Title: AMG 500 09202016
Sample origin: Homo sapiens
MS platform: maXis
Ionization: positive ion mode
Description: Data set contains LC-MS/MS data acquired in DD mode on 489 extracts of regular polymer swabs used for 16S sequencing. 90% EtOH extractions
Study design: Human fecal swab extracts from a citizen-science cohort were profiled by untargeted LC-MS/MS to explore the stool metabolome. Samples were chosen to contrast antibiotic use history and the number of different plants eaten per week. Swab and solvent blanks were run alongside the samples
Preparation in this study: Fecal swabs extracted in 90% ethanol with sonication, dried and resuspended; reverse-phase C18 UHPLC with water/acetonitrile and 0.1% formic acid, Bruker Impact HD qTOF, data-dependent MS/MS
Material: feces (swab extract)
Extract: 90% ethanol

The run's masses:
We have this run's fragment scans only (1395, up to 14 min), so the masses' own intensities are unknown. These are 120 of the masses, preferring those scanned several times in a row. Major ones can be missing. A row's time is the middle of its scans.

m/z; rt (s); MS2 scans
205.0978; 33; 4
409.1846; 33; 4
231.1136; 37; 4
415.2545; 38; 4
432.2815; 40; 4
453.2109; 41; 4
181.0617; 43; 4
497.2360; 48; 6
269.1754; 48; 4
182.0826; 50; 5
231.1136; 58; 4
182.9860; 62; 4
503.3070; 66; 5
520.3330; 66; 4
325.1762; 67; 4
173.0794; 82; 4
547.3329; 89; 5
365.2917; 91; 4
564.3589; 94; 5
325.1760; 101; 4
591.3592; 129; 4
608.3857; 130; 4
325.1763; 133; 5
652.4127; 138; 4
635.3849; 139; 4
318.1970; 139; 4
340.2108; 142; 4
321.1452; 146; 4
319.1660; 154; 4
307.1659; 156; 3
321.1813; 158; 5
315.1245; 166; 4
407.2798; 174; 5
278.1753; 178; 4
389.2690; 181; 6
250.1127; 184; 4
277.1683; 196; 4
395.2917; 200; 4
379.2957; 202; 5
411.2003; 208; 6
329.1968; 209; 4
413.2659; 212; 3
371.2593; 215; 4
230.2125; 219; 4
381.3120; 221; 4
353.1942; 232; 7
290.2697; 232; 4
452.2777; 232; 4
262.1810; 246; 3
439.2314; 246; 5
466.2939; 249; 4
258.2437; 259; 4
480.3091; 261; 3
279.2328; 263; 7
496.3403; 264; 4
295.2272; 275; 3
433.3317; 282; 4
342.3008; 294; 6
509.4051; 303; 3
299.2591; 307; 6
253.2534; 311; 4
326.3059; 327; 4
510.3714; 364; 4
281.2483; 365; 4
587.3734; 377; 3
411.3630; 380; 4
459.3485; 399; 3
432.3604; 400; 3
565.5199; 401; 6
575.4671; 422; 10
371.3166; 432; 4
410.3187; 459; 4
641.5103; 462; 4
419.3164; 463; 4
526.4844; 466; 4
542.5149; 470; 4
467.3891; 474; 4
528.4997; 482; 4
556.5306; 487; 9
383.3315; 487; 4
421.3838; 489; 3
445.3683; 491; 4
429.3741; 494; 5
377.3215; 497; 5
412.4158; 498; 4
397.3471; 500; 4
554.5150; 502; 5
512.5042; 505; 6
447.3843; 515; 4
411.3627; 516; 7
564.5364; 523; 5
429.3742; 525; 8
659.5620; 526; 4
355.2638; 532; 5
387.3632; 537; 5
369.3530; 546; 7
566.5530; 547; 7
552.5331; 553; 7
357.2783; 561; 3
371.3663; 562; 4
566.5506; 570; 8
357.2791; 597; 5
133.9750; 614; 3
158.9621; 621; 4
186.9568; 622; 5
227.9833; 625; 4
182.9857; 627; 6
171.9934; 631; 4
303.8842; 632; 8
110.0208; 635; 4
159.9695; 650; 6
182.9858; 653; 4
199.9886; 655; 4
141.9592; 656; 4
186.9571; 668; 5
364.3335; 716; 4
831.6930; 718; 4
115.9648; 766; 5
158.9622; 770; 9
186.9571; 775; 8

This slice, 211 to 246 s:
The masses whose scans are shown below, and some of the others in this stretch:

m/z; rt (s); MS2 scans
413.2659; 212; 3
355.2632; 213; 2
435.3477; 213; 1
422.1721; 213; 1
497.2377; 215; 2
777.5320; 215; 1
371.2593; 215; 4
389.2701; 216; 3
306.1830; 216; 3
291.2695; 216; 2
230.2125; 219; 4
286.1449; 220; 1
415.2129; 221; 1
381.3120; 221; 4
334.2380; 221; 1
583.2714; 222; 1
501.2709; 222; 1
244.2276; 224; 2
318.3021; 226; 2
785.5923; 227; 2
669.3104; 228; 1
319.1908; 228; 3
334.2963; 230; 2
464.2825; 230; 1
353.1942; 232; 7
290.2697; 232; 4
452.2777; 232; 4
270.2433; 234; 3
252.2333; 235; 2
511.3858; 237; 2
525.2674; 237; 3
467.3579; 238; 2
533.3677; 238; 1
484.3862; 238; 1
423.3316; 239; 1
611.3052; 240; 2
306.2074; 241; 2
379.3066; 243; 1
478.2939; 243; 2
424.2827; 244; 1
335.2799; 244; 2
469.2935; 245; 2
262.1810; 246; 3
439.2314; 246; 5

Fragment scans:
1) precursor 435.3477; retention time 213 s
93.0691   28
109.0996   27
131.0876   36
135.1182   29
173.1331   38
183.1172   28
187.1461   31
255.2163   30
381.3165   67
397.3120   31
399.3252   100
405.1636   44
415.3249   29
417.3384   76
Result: Precursor loses H2O to 417.3384, 3 H2O to 381.3165. Small ions: 173.1331 C13H17+.

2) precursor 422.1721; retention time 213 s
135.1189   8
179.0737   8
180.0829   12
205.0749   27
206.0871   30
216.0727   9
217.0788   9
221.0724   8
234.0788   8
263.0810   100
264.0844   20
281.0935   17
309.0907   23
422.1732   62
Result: Ion C23H24N3O5+, likely [M+H]+ of C23H23N3O5; structure open.

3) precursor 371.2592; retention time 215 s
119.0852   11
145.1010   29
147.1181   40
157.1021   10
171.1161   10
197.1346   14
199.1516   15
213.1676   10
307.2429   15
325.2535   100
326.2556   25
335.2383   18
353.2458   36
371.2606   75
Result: Ion formula C24H35O3+; adduct and structure open. (p = 1.00).
Assigned peaks: 119.0852 C9H11+; 145.1010 C11H13+; 147.1181 C11H15+; 157.1021 C12H13+; 307.2429 C23H31+; 325.2535 C23H33O+; 335.2383 C24H31O+; 371.2606 C24H35O3+ precursor
Structure candidates, most likely first: 3,12-Diketocholanic acid, CC(CCC(=O)O)C1CCC2C3CCC4CC(=O)CCC4(C)C3CC(=O)C12C as [M+H-H2O]+: 0.38; 3-alpha-7-beta-12-keto, CC(CCC(=O)O)C1CCC2C3C(O)CC4CC(O)CCC4(C)C3CC(=O)C12C as [M+H-2H2O]+: 0.03; other: 0.59

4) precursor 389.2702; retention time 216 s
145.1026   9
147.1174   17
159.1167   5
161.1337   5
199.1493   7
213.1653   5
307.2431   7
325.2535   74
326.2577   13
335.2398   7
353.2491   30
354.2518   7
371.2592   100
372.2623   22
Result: Ion formula C24H37O4+; adduct and structure open. (p = 1.00).
Assigned peaks: 145.1026 C11H13+; 147.1174 C11H15+; 159.1167 C12H15+; 161.1337 C12H17+; 199.1493 C15H19+; 213.1653 C16H21+; 307.2431 C23H31+; 325.2535 C23H33O+; 353.2491 C24H33O2+; 371.2592 C24H35O3+

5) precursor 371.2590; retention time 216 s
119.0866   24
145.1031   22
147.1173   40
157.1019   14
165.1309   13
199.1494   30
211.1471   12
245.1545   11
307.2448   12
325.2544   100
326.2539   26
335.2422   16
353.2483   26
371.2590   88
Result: Ion formula C24H35O3+; adduct and structure open. (p = 1.00). Class: Steroids and steroid derivatives.
Assigned peaks: 119.0866 C9H11+; 147.1173 C11H15+; 157.1019 C12H13+; 199.1494 C15H19+; 245.1545 C16H21O2+; 325.2544 C23H33O+; 353.2483 C24H33O2+; 371.2590 C24H35O3+ precursor

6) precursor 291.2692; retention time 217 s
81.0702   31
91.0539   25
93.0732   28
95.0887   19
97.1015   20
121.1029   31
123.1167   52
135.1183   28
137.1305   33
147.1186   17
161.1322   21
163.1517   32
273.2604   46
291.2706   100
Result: Ion formula C20H35O+; adduct and structure open.

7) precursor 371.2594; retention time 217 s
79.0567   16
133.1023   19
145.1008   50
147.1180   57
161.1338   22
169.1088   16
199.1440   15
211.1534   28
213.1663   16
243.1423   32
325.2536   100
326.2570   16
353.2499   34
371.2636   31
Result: Ion formula C24H35O3+; adduct and structure open. (p = 0.99).
Assigned peaks: 133.1023 C10H13+; 145.1008 C11H13+; 147.1180 C11H15+; 161.1338 C12H17+; 325.2536 C23H33O+; 353.2499 C24H33O2+; 371.2636 C24H35O3+ precursor

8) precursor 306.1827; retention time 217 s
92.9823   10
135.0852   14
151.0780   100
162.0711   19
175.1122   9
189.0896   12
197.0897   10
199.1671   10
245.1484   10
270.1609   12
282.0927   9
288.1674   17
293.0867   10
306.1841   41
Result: Tentative composition C16H24N3O3+. A better scan would help confirm this. Much of the strong signal is not assigned to this ion.

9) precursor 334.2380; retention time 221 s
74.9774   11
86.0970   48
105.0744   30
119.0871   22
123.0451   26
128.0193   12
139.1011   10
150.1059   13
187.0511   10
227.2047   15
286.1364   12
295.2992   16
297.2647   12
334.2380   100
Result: Ion formula C20H32NO3+; adduct and structure open.

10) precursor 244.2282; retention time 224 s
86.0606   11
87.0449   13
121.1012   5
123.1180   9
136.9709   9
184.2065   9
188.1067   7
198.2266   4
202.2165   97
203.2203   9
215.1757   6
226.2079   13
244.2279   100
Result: Ion C14H30NO2+, likely [M+H]+ of C14H29NO2; structure open. (p = 0.94).
Assigned peaks: 86.0606 C4H8NO+; 87.0449 C4H7O2+; 121.1012 C9H13+; 123.1180 C9H15+; 184.2065 C12H26N+; 202.2165 C12H28NO+; 244.2279 C14H30NO2+ precursor
Structure candidates for C14H29NO2 [M+H]+, most likely first: CCCCCCCCCCN(CCO)C(C)=O (in silico): 0.21; other: 0.79

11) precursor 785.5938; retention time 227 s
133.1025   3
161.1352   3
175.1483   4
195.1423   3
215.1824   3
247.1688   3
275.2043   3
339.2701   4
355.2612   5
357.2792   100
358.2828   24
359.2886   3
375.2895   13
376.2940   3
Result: [2M+H]+ of Deoxycholic acid (C24H40O4); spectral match. CC(CCC(=O)O)C1CCC2C3CCC4CC(O)CCC4(C)C3CC(O)C12C Alternative with the same formula: CC(CCC(=O)O)C1CCC2C3CCC4CC(O)CC(O)C4(C)C3CCC12C.
Assigned peaks: 133.1025 C10H13+; 175.1483 C13H19+; 339.2701 C24H35O+; 357.2792 C24H37O2+; 375.2895 C24H39O3+

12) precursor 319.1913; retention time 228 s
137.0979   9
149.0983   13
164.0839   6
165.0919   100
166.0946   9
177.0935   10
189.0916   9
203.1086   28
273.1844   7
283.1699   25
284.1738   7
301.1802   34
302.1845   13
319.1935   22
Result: Ion C19H27O4+, likely [M+H]+ of C19H26O4; structure open. (p = 0.82).
Assigned peaks: 165.0919 C10H13O2+; 189.0916 C12H13O2+; 283.1699 C19H23O2+; 301.1802 C19H25O3+; 319.1935 C19H27O4+ precursor
Structure candidates for C19H26O4 [M+H]+, most likely first: Cc1c(C)c2c(c(C)c1O)C=CC(C)(CCCC(C)C(=O)O)O2 (in silico): 0.12; other: 0.88

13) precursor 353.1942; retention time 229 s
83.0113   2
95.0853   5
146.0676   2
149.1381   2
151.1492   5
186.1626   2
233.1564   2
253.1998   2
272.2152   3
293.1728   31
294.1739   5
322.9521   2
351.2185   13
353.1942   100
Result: Tentative composition C17H30NaO6+. (p = 0.87).
Assigned peaks: 83.0113 C2H4NaO2+; 95.0853 C7H11+; 151.1492 C11H19+; 293.1728 C15H26NaO4+; 353.1942 C17H30NaO6+ precursor

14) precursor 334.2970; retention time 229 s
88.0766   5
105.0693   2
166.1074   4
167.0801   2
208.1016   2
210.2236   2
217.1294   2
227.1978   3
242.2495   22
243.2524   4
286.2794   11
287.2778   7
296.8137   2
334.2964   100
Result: Tentative composition C18H40NO4+. A better scan would help confirm this. (p = 0.79).
Assigned peaks: 88.0766 C4H10NO+; 105.0693 C8H9+; 166.1074 C6H16NO4+; 242.2495 C15H32NO+; 334.2964 C18H40NO4+ precursor

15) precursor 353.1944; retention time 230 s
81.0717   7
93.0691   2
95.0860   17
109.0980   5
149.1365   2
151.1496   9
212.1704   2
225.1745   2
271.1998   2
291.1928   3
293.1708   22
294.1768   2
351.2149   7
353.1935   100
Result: Tentative composition C17H30NaO6+. A better scan would help confirm this.

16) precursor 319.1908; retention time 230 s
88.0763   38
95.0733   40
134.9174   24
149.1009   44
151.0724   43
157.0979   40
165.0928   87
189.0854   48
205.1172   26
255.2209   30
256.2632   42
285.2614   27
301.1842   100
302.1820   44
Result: Tentative composition C19H27O4+.

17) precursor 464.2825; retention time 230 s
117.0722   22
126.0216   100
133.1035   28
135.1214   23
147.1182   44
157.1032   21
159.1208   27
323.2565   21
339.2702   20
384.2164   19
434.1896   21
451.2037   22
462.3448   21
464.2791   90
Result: Not annotated.

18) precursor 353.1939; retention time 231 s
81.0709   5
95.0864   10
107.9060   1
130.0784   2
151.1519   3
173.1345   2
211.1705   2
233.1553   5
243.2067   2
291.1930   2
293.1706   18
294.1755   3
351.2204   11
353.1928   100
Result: Tentative composition C17H30NaO6+. A better scan would help confirm this.

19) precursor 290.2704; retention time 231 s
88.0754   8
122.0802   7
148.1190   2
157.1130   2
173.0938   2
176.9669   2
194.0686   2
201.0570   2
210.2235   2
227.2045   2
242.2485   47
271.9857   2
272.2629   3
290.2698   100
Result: Ion formula C16H36NO3+; adduct and structure open. A better scan would help confirm this. (p = 0.91).
Assigned peaks: 88.0754 C4H10NO+; 242.2485 C15H32NO+; 290.2698 C16H36NO3+ precursor

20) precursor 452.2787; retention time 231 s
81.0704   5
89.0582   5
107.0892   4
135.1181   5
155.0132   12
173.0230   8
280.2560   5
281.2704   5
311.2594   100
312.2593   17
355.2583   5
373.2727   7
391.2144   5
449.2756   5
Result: Level 3: LPE 16:1 | C21H42NO7P | [M+H]+.
Assigned peaks: 81.0704 C6H9+; 135.1181 C10H15+; 311.2594 C19H35O3+

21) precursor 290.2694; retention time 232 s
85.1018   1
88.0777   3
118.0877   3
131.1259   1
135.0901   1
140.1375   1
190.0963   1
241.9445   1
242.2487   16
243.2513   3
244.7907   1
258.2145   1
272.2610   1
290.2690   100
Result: Ion formula C16H36NO3+; adduct and structure open. A better scan would help confirm this. (p = 0.95).
Assigned peaks: 85.1018 C6H13+; 242.2487 C15H32NO+; 290.2690 C16H36NO3+ precursor

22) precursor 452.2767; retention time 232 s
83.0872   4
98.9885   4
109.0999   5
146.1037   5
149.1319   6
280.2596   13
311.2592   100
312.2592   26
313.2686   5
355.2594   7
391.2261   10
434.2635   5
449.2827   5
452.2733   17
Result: Lipid: LPE 16:1 (C21H42NO7P, [M+H]+).
Assigned peaks: 311.2592 C19H35O3+; 391.2261 C19H36O6P+; 452.2733 C21H43NO7P+ precursor

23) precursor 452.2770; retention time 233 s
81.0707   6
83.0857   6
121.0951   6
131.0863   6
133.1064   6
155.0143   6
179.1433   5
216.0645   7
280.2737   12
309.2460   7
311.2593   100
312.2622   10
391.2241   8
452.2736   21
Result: Level 3: LPE 16:1 | C21H42NO7P | [M+H]+.
Assigned peaks: 81.0707 C6H9+; 83.0857 C6H11+; 131.0863 C10H11+; 179.1433 C12H19O+; 216.0645 C5H15NO6P+; 311.2593 C19H35O3+; 391.2241 C19H36O6P+; 452.2736 C21H43NO7P+ precursor

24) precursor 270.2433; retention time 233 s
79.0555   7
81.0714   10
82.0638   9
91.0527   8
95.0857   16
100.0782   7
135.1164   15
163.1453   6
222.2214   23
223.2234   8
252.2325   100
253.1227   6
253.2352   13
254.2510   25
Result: Ion formula C16H32NO2+; adduct and structure open. (p = 0.99).
Assigned peaks: 79.0555 C6H7+; 95.0857 C7H11+; 135.1164 C10H15+; 222.2214 C15H28N+; 252.2325 C16H30NO+

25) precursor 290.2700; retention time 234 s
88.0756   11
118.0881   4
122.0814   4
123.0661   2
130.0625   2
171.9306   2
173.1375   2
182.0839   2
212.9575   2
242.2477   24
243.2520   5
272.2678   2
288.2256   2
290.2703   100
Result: Ion formula C16H36NO3+; adduct and structure open. A better scan would help confirm this. (p = 0.95).
Assigned peaks: 88.0756 C4H10NO+; 122.0814 C4H12NO3+; 242.2477 C15H32NO+; 290.2703 C16H36NO3+ precursor

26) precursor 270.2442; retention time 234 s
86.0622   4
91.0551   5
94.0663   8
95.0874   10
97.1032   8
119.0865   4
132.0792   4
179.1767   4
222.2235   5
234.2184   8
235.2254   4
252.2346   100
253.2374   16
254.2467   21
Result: Ion formula C16H32NO2+; adduct and structure open. A better scan would help confirm this.

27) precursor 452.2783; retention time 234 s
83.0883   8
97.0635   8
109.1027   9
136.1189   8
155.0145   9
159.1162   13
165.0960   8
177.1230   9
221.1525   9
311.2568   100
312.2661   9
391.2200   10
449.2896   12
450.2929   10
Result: Level 3: LPE 16:1 | C21H42NO7P | [M+H]+.

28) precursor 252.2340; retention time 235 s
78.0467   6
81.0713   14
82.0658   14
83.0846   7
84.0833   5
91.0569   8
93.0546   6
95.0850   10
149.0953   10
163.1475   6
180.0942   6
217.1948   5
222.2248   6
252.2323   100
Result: Precursor loses CH2O to 222.2248. Small ions: 82.0658 C5H8N+.

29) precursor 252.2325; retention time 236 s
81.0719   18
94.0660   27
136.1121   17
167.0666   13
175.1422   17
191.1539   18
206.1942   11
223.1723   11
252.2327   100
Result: Tentative composition C16H30NO+.

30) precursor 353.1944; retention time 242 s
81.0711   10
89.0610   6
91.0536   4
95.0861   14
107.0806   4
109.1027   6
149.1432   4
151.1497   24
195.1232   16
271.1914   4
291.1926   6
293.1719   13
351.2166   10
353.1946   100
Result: Tentative composition C17H30NaO6+.

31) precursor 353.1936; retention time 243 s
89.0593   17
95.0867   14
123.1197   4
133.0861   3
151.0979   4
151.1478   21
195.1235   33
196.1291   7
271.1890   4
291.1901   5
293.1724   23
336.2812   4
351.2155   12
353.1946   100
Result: Tentative composition C17H30NaO6+. A better scan would help confirm this. (p = 0.82).
Assigned peaks: 89.0593 C4H9O2+; 95.0867 C7H11+; 133.0861 C6H13O3+; 151.0979 C6H15O4+; 151.1478 C11H19+; 195.1235 C8H19O5+; 271.1890 C13H28NaO4+; 293.1724 C15H26NaO4+; 353.1946 C17H30NaO6+ precursor

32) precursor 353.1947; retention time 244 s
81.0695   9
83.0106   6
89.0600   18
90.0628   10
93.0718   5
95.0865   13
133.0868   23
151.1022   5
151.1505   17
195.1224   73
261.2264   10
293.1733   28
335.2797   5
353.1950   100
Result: Ion C17H30NaO6+, likely [M+Na]+ of C17H30O6; structure open. (p = 0.93).
Assigned peaks: 81.0695 C6H9+; 83.0106 C2H4NaO2+; 89.0600 C4H9O2+; 95.0865 C7H11+; 133.0868 C6H13O3+; 195.1224 C8H19O5+; 293.1733 C15H26NaO4+; 353.1950 C17H30NaO6+ precursor
Structure candidates for C17H30O6 [M+Na]+, most likely first: CCCCCCCCC(OC(C)=O)C(COC(C)=O)OC(C)=O (in silico): 0.05; 2,2-bis(acetyloxymethyl)nonyl acetate, CCCCCCCC(COC(C)=O)(COC(C)=O)COC(C)=O: 0.05; other: 0.90

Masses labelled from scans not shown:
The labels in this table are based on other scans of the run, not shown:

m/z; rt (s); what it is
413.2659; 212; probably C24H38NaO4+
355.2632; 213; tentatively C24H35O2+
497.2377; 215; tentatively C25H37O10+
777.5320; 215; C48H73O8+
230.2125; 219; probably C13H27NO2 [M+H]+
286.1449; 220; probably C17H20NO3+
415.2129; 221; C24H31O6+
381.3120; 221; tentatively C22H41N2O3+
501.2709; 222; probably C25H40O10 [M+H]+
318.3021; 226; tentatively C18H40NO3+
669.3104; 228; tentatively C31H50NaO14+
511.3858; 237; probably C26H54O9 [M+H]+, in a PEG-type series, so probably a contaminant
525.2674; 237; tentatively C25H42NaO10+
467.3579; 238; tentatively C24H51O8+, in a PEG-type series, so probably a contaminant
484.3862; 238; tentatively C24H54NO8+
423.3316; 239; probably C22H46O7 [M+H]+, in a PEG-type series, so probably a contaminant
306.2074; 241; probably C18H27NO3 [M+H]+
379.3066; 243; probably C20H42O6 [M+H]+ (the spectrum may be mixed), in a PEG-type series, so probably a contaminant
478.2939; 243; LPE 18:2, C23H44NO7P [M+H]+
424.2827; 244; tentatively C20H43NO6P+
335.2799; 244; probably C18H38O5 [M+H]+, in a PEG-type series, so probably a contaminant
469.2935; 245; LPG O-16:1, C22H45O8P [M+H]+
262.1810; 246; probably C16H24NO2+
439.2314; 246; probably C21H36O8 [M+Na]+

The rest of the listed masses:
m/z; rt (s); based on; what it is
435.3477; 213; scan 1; unknown
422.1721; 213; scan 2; probably C23H23N3O5 [M+H]+
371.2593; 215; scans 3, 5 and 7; C24H35O3+
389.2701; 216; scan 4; C24H37O4+
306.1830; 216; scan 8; tentatively C16H24N3O3+ (the spectrum may be mixed)
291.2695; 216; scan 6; probably C20H35O+
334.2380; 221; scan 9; probably C20H32NO3+
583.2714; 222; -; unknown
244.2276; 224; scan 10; probably C14H29NO2 [M+H]+
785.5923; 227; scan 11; putatively Deoxycholic acid or an isomer, C24H40O4 [2M+H]+
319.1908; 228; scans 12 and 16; probably C19H26O4 [M+H]+
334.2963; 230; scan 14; tentatively C18H40NO4+
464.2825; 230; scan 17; unknown
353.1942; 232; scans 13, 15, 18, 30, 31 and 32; probably C17H30O6 [M+Na]+
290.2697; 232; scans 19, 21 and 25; probably C16H36NO3+
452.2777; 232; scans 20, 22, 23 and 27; LPE 16:1, C21H42NO7P [M+H]+
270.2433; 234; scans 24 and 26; C16H32NO2+
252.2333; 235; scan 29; tentatively C16H30NO+
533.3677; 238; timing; probably [M+Na]+ of the molecule that gives 511.3858 (C26H54O9), in a PEG-type series, so probably a contaminant
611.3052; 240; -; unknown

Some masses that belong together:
- At 237 s, 2 masses probably come from one molecule, C26H54O9, in a PEG-type series, so probably a contaminant: 511.3858 [M+H]+ and 533.3677 [M+Na]+.